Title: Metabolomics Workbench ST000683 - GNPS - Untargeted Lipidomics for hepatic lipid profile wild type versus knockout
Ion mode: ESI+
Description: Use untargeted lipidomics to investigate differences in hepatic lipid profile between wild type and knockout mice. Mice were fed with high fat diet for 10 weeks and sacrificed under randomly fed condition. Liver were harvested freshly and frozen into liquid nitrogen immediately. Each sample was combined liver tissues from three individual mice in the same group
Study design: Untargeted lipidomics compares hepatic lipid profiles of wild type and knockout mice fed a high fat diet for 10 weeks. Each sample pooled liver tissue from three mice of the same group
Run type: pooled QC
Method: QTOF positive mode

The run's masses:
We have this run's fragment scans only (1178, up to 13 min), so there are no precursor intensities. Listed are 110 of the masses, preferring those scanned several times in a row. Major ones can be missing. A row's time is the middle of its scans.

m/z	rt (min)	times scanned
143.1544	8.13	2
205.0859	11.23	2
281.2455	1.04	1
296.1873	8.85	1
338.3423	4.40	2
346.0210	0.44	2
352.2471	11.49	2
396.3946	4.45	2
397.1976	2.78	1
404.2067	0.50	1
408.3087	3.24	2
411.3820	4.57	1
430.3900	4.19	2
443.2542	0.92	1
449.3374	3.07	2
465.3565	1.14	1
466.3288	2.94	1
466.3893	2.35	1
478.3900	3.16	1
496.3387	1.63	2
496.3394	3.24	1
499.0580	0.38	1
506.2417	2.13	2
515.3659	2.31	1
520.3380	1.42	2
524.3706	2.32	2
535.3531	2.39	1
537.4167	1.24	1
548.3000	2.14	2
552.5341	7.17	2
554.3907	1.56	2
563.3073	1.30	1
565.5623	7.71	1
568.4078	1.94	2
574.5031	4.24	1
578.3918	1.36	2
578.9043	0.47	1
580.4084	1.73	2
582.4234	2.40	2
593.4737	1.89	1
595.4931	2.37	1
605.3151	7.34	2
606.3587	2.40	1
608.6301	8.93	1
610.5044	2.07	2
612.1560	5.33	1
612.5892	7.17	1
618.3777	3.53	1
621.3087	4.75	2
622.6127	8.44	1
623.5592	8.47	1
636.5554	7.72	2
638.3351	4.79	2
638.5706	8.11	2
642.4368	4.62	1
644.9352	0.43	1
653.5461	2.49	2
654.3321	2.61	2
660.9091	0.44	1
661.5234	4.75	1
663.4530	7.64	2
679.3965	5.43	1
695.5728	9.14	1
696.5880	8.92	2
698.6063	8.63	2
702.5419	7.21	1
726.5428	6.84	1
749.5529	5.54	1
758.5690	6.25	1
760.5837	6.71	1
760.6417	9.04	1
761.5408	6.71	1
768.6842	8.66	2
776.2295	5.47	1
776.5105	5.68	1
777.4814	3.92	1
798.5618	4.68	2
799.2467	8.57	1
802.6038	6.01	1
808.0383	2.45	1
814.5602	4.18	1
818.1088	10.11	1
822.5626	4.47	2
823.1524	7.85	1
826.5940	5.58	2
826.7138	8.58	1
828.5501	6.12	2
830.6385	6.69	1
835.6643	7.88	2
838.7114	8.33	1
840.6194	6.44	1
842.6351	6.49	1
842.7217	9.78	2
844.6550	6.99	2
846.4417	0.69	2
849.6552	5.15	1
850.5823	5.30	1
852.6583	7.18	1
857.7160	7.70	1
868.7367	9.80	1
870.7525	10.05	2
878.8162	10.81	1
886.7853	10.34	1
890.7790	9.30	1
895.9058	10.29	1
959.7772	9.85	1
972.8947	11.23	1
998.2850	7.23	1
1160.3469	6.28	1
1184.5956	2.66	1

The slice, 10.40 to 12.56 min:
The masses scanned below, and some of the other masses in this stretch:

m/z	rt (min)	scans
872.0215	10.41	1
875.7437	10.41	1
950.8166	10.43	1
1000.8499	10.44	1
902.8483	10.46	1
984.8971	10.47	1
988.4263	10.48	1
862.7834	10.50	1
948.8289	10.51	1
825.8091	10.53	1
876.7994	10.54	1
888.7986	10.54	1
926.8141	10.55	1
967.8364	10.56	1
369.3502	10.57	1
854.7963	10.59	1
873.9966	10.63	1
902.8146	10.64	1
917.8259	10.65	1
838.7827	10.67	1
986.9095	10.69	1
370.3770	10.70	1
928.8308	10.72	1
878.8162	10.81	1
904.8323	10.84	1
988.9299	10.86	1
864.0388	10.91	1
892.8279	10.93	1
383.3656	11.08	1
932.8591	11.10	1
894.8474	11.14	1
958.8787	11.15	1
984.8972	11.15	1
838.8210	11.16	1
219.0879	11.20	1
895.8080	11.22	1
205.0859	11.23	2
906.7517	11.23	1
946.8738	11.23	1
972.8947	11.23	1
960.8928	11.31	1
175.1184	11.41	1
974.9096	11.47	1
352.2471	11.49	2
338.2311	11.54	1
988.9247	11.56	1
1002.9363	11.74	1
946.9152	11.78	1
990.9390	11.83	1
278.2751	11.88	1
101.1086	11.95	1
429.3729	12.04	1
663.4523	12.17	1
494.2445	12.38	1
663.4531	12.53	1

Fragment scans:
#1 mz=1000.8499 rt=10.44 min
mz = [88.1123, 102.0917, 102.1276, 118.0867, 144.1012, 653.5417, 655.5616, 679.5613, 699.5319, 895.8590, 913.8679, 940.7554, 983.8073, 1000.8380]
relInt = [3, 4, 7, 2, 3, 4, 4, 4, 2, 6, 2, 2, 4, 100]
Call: Ion formula probably C60H115NNaO8+. This ion alone may not settle the call. Estimated probability 0.64.
Annotated peaks: 88.1123 C5H14N+ | 102.0917 C5H12NO+ | 102.1276 C6H16N+ | 118.0867 C5H12NO2+ | 144.1012 C7H14NO2+ | 655.5616 C41H76NaO4+

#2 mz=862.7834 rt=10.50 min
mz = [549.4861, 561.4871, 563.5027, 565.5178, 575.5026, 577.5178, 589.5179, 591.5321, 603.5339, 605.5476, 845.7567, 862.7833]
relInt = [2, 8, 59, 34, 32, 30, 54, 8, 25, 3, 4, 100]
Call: Lipid: TG 51:2 (C54H100O6, [M+NH4]+).
Annotated peaks: 561.4871 C36H65O4+ | 563.5027 C36H67O4+ | 565.5178 C36H69O4+ | 575.5026 C37H67O4+ | 577.5178 C37H69O4+ | 589.5179 C38H69O4+ | 591.5321 C38H71O4+ | 603.5339 C39H71O4+ | 605.5476 C39H73O4+ | 845.7567 C54H101O6+ loss of NH3 | 862.7833 precursor

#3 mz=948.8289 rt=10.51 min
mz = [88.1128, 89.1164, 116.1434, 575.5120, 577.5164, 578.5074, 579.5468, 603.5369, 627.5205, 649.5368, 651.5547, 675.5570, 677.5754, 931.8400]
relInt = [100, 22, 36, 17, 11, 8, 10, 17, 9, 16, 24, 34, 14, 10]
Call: Low-mass fragments fit 116.1434 C7H18N+, 88.1128 C5H14N+.

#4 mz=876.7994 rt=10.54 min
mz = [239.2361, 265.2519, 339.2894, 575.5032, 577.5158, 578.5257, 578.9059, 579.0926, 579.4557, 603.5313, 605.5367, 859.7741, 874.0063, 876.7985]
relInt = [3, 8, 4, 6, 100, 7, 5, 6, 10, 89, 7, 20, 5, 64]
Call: triacylglycerol; TG 52:2; C55H102O6; [M+NH4]+.
Annotated peaks: 265.2519 C18H33O+ | 339.2894 C21H39O3+ | 575.5032 C37H67O4+ | 577.5158 C37H69O4+ | 603.5313 C39H71O4+ | 859.7741 C55H103O6+ loss of NH3 | 876.7985 precursor

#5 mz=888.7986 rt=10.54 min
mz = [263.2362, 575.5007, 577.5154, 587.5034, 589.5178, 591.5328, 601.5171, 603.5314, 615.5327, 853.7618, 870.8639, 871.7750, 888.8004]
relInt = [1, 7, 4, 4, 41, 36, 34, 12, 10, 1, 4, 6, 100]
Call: triacylglycerol; TG 53:3; C56H102O6; [M+NH4]+. Only the total of carbons and double bonds is known.
Annotated peaks: 575.5007 C37H67O4+ | 587.5034 C38H67O4+ | 589.5178 C38H69O4+ | 591.5328 C38H71O4+ | 601.5171 C39H69O4+ | 603.5314 C39H71O4+ | 615.5327 C40H71O4+ | 871.7750 C56H103O6+ loss of NH3 | 888.8004 precursor

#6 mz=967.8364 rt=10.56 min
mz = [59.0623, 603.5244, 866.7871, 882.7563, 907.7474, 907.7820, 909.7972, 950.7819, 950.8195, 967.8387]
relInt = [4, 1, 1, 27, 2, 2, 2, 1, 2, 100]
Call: Ion formula probably C61H111N2O6+. This ion alone may not settle the call. Estimated probability 0.80.
Annotated peaks: 882.7563 C56H100NO6+ loss of C5H11N | 907.7820 C58H103N2O5+ loss of C3H8O | 909.7972 C58H105N2O5+ loss of C3H6O | 950.8195 C61H108NO6+ loss of NH3 | 967.8387 precursor

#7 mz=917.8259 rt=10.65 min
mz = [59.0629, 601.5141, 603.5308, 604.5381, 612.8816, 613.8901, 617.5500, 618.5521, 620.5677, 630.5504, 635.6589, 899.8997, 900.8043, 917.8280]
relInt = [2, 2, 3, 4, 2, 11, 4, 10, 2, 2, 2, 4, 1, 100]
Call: Ion formula probably C57H109N2O6+. This ion alone may not settle the call. Estimated probability 0.82.
Annotated peaks: 601.5141 C34H69N2O6+ | 603.5308 C34H71N2O6+ | 900.8043 C57H106NO6+ loss of NH3 | 917.8280 precursor

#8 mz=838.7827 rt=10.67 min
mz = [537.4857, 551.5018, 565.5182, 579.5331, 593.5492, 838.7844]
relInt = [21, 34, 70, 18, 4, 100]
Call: triacylglycerol; TG 49:0; C52H100O6; [M+NH4]+. Sum composition; the individual chains are not resolved.
Annotated peaks: 537.4857 C34H65O4+ | 551.5018 C35H67O4+ | 565.5182 C36H69O4+ | 579.5331 C37H71O4+ | 593.5492 C38H73O4+ | 838.7844 precursor

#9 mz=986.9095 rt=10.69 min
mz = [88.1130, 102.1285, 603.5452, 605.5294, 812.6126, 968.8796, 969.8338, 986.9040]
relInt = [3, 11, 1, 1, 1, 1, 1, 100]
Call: Low-mass fragments fit 102.1285 C6H16N+, 88.1130 C5H14N+.

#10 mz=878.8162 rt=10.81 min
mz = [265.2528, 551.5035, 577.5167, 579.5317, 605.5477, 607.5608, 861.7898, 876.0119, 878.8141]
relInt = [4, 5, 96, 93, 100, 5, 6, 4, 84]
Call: Level 3: TG 52:1 | C55H104O6 | [M+NH4]+. Only the total of carbons and double bonds is known.
Annotated peaks: 551.5035 C35H67O4+ | 577.5167 C37H69O4+ | 579.5317 C37H71O4+ | 605.5477 C39H73O4+ | 861.7898 C55H105O6+ loss of NH3 | 878.8141 precursor

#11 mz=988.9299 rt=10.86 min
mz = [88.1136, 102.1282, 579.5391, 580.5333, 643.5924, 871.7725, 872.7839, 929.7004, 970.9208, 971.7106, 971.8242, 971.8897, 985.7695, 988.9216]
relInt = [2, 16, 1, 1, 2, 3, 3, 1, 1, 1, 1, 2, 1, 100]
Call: Ion formula probably C63H122NO6+. The call may need more than this one scan. Estimated probability 0.51.
Annotated peaks: 580.5333 C36H70NO4+ | 643.5924 C42H77NO3+• | 872.7839 C56H104O6+• | 970.9208 C63H120NO5+ loss of H2O | 988.9216 precursor

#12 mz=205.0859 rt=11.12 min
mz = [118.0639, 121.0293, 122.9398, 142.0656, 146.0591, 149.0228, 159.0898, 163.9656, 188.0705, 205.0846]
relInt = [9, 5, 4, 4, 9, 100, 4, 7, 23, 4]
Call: Tentatively Monobutyl phthalate, CCCCOC(=O)c1ccccc1C(=O)O or a related isomer (C12H14O4, [M+H-H2O]+). Estimated probability 0.62.
Annotated peaks: 121.0293 C7H5O2+ loss of C5H8O | 149.0228 C8H5O3+ loss of C4H8 | 205.0846 precursor
Candidates for C12H14O4 [M+H-H2O]+, with the chance of each: Monobutyl phthalate, CCCCOC(=O)c1ccccc1C(=O)O 39% | other 61%

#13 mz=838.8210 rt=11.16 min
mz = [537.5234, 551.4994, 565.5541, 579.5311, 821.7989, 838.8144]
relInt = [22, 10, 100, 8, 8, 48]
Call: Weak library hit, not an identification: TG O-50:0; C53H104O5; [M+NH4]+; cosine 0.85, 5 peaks.

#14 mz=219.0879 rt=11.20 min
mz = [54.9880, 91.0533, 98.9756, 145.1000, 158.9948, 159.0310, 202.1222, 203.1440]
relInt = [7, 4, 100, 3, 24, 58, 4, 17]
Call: Likely metal adduct ion. Estimated probability 0.71.

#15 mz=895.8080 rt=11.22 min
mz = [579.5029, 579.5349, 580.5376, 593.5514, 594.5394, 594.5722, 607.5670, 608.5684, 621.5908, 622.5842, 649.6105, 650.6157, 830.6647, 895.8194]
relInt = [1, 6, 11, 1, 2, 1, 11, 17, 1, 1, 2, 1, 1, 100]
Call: Composition C57H108NaO5+; not identified further. This ion alone may not settle the call.

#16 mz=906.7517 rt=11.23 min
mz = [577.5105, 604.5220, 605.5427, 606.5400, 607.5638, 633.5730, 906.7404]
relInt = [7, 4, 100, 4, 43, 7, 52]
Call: Ion formula probably C58H100NO6+.

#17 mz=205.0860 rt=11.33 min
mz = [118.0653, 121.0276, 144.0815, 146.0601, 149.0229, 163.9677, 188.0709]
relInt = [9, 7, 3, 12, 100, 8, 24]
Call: Composition C12H13O3+; not identified further. Estimated probability 0.97.
Annotated peaks: 121.0276 C7H5O2+ loss of C5H8O | 149.0229 C8H5O3+ loss of C4H8

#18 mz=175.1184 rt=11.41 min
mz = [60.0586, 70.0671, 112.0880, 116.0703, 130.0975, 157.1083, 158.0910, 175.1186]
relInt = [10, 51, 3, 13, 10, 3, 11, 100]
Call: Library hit: Arginine; C6H14N4O2; [M+H]+; N=C(N)NCCCC(N)C(=O)O. Isomers are not excluded.
Annotated peaks: 116.0703 C5H10NO2+ from *CCCC(N)C(=O)O | 130.0975 C5H12N3O+ loss of CH3NO | 157.1083 C6H13N4O+ loss of H2O | 175.1186 precursor

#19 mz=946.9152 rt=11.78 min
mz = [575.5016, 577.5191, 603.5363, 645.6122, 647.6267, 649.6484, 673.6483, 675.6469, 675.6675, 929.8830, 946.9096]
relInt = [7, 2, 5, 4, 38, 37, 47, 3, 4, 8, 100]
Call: Ion C61H120NO5+, likely [M+NH4]+ of C61H116O5; structure open. This scan alone may not settle the call. Estimated probability 0.92.
Annotated peaks: 577.5191 C37H69O4+ | 649.6484 C43H85O3+ | 673.6483 C45H85O3+ | 675.6675 C45H87O3+ | 946.9096 precursor

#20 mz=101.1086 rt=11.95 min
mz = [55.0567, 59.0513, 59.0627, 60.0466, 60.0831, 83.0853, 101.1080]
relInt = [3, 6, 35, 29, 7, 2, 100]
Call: Losses from the precursor: C3H6 to 59.0627.

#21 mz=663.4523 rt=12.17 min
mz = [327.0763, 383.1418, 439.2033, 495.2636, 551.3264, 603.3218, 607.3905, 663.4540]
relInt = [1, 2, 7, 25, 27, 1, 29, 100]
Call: Level 2: Tris(2,4-di-tert-butylphenyl)phosphate | C42H63O4P | [M+H]+ | CC(C)(C)c1ccc(OP(=O)(Oc2ccc(C(C)(C)C)cc2C(C)(C)C)Oc2ccc(C(C)(C)C)cc2C(C)(C)C)c(C(C)(C)C)c1.
Annotated peaks: 383.1418 C22H24O4P+ | 439.2033 C26H32O4P+ | 495.2636 C30H40O4P+ | 551.3264 C34H48O4P+ | 607.3905 C38H56O4P+ loss of C4H8 | 663.4540 precursor

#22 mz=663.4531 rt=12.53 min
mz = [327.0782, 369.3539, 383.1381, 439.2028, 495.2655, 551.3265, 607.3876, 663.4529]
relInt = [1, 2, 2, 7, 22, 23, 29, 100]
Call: Tris(2,4-di-tert-butylphenyl)phosphate, C42H63O4P, [M+H]+, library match (level 2). SMILES CC(C)(C)c1ccc(OP(=O)(Oc2ccc(C(C)(C)C)cc2C(C)(C)C)Oc2ccc(C(C)(C)C)cc2C(C)(C)C)c(C(C)(C)C)c1 Isomers are not excluded.
Annotated peaks: 439.2028 C26H32O4P+ | 495.2655 C30H40O4P+ | 551.3265 C34H48O4P+ | 607.3876 C38H56O4P+ loss of C4H8 | 663.4529 precursor

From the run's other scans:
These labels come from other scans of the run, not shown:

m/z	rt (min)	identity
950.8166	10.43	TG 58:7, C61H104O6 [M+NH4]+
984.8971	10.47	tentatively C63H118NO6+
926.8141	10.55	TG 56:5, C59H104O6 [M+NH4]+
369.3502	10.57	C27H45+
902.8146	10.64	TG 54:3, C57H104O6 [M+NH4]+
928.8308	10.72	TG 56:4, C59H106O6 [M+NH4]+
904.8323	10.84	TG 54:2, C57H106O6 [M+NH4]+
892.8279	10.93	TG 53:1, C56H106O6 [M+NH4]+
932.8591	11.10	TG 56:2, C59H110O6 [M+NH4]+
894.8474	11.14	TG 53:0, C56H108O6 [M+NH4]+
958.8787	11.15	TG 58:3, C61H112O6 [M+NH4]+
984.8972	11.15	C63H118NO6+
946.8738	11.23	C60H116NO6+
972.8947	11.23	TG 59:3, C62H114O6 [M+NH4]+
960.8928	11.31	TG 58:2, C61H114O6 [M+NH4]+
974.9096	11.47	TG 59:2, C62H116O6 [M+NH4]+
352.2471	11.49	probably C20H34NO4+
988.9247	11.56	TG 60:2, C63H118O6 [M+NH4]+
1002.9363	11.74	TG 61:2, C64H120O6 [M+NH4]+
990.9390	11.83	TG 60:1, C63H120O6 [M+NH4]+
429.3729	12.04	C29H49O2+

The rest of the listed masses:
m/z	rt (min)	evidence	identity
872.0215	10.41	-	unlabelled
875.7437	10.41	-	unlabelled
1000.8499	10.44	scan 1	tentatively C60H115NNaO8+
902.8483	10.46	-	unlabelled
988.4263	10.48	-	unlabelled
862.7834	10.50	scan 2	TG 51:2, C54H100O6 [M+NH4]+
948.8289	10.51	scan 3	unlabelled
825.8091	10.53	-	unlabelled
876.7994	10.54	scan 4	TG 52:2, C55H102O6 [M+NH4]+
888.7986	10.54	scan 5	TG 53:3, C56H102O6 [M+NH4]+
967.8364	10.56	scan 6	tentatively C61H111N2O6+
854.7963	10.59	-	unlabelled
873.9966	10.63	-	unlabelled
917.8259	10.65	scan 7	tentatively C57H109N2O6+
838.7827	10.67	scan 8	TG 49:0, C52H100O6 [M+NH4]+
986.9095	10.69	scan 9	unlabelled
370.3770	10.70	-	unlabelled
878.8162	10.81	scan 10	TG 52:1, C55H104O6 [M+NH4]+
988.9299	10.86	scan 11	tentatively C63H122NO6+
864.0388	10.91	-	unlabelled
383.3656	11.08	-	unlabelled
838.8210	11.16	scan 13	unlabelled
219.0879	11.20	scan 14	probably a metal adduct ion
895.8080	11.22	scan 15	probably C57H108NaO5+
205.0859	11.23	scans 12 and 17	tentatively Monobutyl phthalate or an isomer, C12H14O4 [M+H-H2O]+, usually a lab contaminant
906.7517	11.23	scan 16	tentatively C58H100NO6+
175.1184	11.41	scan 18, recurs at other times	putatively Arginine, C6H14N4O2 [M+H]+ (perhaps background, or a peak's tail)
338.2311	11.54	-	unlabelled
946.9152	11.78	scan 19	probably C61H116O5 [M+NH4]+
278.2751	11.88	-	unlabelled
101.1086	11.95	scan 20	unlabelled
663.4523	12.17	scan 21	putatively Tris(2,4-di-tert-butylphenyl)phosphate, C42H63O4P [M+H]+, usually a lab contaminant
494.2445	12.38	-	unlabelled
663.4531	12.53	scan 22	putatively Tris(2,4-di-tert-butylphenyl)phosphate, C42H63O4P [M+H]+, usually a lab contaminant